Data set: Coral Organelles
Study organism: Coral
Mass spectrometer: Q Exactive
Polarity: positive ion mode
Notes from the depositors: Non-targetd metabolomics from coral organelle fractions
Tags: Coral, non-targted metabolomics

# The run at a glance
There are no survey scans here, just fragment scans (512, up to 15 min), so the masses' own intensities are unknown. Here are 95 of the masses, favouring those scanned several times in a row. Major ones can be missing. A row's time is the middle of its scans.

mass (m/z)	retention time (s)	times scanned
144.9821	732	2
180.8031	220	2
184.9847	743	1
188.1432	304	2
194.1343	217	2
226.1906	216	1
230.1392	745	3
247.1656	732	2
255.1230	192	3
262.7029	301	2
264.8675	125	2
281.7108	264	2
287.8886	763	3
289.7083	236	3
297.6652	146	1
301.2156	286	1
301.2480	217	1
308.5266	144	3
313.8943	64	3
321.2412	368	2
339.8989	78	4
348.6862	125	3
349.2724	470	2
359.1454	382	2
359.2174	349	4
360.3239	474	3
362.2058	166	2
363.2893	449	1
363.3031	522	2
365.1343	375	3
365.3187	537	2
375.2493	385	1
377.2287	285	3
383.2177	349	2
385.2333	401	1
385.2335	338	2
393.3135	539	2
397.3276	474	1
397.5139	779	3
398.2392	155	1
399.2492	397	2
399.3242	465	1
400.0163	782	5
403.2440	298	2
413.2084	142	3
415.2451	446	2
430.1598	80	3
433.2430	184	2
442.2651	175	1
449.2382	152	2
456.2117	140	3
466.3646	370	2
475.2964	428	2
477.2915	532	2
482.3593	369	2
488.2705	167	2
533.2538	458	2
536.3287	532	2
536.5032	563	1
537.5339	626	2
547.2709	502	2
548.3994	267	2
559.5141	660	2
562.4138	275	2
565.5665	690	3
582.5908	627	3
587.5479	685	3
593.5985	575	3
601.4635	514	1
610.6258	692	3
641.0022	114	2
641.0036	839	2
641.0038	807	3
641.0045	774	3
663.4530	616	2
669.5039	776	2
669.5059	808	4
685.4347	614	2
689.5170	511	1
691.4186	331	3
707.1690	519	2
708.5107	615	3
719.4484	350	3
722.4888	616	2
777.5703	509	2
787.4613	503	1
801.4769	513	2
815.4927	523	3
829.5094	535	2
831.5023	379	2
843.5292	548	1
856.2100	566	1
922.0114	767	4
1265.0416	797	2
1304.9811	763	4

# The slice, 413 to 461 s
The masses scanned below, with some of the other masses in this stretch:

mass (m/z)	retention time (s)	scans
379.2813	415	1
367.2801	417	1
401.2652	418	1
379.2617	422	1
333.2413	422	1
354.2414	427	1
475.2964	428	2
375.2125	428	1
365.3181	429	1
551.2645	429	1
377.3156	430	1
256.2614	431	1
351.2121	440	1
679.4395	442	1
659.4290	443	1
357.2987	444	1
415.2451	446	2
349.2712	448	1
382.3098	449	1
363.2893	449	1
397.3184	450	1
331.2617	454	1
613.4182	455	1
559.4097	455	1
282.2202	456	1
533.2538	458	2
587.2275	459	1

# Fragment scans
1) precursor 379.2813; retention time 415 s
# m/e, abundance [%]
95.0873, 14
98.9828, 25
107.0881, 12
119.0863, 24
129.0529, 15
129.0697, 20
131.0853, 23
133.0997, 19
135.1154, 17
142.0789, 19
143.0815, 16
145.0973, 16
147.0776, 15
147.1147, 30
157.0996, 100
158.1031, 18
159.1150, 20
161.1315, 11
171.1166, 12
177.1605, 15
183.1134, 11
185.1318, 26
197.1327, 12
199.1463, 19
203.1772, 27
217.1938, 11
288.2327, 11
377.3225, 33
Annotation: Small ions: 171.1166 C13H15+, 145.0973 C6H13N2O2+, 143.0815 C6H11N2O2+, 131.0853 C10H11+, 129.0697 C10H9+, 119.0863 C9H11+.

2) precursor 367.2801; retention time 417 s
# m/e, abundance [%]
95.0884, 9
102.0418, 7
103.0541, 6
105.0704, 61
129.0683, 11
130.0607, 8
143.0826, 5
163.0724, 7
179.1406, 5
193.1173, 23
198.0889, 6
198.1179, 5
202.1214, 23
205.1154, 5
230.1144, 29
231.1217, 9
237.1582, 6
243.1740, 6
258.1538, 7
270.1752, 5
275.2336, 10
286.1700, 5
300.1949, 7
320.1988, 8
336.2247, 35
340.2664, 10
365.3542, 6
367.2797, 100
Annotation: Small ions: 105.0704 C8H9+, 103.0541 C8H7+.

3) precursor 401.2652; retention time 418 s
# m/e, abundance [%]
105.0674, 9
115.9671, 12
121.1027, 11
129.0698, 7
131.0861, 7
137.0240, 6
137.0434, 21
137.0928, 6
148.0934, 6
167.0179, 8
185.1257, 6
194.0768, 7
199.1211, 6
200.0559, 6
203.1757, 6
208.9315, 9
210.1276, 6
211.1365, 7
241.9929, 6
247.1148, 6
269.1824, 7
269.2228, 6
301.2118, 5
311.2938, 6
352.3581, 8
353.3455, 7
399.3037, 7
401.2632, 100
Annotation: Neutral losses: C5H8O4 to 269.2228. Small ions: 131.0861 C10H11+, 129.0698 C10H9+.

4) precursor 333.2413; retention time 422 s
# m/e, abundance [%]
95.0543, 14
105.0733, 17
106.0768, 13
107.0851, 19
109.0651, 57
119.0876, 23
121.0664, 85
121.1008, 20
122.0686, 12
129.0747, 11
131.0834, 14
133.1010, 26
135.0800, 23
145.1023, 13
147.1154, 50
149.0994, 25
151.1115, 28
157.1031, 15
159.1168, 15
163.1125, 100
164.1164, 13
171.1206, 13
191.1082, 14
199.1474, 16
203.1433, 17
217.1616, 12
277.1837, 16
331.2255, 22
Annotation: Best ion formula, uncertain: C21H33O3+. This scan alone may not settle the call.

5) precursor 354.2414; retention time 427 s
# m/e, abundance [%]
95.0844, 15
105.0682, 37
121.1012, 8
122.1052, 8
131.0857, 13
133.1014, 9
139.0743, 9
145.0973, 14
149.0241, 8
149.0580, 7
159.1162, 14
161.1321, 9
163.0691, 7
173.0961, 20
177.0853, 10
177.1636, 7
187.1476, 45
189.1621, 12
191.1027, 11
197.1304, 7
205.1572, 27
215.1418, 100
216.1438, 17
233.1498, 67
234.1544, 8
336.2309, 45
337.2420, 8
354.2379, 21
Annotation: Neutral losses: H2O to 336.2309. Small ions: 161.1321 C12H17+, 145.0973 C6H13N2O2+, 133.1014 C10H13+, 131.0857 C10H11+, 121.1012 C9H13+.

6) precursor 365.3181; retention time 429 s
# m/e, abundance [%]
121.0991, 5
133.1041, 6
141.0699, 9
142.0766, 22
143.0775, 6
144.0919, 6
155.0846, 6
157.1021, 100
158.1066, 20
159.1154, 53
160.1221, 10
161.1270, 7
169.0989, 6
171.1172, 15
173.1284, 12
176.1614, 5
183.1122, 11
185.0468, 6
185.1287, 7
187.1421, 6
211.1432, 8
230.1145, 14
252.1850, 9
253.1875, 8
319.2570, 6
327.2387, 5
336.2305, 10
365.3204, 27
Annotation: Small ions: 173.1284 C8H17N2O2+, 141.0699 C11H9+.

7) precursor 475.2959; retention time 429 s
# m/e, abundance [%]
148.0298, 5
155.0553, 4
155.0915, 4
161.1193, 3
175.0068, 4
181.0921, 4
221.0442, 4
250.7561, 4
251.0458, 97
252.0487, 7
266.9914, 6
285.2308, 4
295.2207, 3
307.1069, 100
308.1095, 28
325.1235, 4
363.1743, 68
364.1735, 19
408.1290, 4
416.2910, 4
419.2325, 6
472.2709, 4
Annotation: Ion formula C28H44O4P+; adduct and structure open. This scan alone may not settle the call.

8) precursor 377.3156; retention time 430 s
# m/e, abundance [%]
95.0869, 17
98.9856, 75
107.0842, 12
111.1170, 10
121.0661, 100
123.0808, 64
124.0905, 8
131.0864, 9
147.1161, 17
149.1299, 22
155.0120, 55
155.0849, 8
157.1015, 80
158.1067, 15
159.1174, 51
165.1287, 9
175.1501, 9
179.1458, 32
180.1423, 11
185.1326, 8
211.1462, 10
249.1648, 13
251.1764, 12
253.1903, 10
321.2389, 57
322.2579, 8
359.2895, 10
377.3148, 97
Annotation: Small ions: 159.1174 C12H15+, 157.1015 C12H13+, 123.0808 C8H11O+, 111.1170 C8H15+.

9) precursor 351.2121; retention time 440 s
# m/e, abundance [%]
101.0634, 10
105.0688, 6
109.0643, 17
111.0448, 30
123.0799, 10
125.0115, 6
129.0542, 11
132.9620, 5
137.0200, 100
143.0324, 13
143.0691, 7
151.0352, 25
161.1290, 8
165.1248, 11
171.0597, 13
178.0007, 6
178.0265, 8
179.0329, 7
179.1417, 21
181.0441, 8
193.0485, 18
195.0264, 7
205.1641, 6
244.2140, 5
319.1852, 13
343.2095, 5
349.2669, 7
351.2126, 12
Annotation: Neutral losses: CH4O to 319.1852. Small ions: 161.1290 C7H17N2O2+.

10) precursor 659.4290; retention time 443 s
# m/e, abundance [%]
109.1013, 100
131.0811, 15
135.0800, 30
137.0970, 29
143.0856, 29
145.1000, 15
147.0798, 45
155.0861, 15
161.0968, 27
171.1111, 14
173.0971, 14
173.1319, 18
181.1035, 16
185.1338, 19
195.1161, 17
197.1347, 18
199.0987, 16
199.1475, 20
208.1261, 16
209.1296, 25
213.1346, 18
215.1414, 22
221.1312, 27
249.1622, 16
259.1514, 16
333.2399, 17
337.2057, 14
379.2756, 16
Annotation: Small ions: 155.0861 C12H11+, 143.0856 C11H11+, 131.0811 C5H11N2O2+, 109.1013 C8H13+.

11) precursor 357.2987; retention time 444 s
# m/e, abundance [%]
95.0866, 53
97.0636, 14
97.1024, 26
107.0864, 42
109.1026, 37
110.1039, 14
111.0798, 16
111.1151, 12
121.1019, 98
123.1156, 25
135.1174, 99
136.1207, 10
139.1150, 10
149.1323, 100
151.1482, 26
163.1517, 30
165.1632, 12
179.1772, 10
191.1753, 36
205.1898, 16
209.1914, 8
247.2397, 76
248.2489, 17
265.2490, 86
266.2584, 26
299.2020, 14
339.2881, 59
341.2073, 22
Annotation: Neutral losses: H2O to 339.2881. Small ions: 151.1482 C11H19+, 149.1323 C11H17+, 135.1174 C10H15+, 121.1019 C9H13+. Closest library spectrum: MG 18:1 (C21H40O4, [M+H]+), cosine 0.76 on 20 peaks; too weak to name it.

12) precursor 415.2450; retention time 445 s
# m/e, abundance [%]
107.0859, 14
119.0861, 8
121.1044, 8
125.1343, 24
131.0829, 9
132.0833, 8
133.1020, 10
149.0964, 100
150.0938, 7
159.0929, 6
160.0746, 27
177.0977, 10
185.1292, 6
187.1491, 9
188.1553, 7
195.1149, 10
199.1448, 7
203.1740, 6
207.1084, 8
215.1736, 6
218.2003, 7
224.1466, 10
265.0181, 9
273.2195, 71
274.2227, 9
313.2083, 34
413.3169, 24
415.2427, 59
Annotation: Small ions: 149.0964 C10H13O+, 119.0861 C9H11+, 107.0859 C8H11+.

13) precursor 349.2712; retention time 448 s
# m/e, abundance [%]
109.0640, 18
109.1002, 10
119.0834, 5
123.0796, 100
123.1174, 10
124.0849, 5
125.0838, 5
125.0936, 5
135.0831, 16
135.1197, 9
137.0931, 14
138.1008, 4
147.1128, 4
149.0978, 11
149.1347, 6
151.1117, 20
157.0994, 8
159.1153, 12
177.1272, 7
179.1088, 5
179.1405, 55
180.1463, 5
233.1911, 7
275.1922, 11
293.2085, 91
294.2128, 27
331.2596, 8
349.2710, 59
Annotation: Neutral losses: C4H8 to 293.2085. Small ions: 123.1174 C9H15+.

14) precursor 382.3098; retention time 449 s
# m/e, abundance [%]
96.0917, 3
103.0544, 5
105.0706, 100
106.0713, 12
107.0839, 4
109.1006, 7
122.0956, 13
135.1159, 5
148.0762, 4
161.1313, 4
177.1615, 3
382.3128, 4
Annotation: A weak lead: FA 18:3 amide of phenethylamine, C26H39NO, [M+H]+. Confidence 0.50.
Assigned peaks: 103.0544 C8H7+; 105.0706 C8H9+; 109.1006 C8H13+; 122.0956 C8H12N+; 382.3128 C26H40NO+ (precursor)

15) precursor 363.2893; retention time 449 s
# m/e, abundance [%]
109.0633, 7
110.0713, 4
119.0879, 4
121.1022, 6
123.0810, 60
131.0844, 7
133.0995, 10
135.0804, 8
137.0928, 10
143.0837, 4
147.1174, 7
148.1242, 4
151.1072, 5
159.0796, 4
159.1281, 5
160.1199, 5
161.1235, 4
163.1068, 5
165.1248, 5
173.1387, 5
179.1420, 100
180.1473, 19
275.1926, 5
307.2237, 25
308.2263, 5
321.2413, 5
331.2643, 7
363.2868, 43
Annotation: Best ion formula, uncertain: C23H39O3+. This scan alone may not settle the call.

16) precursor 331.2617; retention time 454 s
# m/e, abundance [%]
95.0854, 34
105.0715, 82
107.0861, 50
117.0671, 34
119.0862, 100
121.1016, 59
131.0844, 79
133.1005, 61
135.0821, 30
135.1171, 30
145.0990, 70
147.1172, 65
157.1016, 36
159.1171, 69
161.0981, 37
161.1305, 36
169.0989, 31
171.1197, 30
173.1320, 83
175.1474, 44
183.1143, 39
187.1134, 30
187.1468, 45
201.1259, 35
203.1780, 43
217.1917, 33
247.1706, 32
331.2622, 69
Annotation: Ion formula C22H35O2+; adduct and structure open.

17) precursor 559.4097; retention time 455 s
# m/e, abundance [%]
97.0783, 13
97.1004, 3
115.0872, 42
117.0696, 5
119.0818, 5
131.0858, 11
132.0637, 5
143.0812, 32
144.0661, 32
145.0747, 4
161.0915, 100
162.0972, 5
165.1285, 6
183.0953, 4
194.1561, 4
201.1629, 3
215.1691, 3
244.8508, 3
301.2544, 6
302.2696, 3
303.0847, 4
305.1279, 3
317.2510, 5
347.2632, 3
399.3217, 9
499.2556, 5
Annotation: Small ions: 144.0661 C6H10NO3+, 143.0812 C6H11N2O2+, 131.0858 C10H11+, 117.0696 C9H9+, 115.0872 C5H11N2O+.

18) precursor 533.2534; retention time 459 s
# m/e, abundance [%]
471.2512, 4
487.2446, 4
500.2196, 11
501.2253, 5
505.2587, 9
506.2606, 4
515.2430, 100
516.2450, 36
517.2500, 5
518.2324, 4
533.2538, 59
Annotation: Best ion formula, uncertain: C33H33N4O3+. Confidence 0.60.
Assigned peaks: 500.2196 C32H28N4O2+•; 505.2587 C32H33N4O2+ (CO lost); 515.2430 C33H31N4O2+ (H2O lost); 533.2538 C33H33N4O3+ (precursor)

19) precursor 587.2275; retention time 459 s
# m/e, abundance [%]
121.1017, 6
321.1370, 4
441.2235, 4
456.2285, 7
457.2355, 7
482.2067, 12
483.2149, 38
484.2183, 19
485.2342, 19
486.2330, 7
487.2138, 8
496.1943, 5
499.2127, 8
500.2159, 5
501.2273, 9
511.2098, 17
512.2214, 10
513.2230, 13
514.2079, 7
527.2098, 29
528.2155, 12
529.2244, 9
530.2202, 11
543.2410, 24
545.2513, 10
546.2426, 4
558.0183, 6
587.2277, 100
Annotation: Neutral losses: C3H2O3 to 501.2273. Small ions: 121.1017 C9H13+.

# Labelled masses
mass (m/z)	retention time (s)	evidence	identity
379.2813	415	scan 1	unknown
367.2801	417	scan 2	unknown
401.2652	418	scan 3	unknown
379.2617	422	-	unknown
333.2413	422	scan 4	tentatively C21H33O3+
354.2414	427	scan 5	unknown
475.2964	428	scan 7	probably C28H44O4P+
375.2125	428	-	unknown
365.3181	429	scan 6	unknown
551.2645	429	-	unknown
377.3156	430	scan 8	unknown
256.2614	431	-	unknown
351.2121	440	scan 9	unknown
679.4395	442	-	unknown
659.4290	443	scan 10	unknown
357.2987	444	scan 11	unknown
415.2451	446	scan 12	unknown
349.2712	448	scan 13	unknown
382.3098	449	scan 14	tentatively FA 18:3 amide of phenethylamine, C26H39NO [M+H]+
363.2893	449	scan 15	tentatively C23H39O3+
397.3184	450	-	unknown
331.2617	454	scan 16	probably C22H35O2+
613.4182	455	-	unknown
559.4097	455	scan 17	unknown
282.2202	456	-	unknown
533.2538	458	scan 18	tentatively C33H33N4O3+
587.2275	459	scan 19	unknown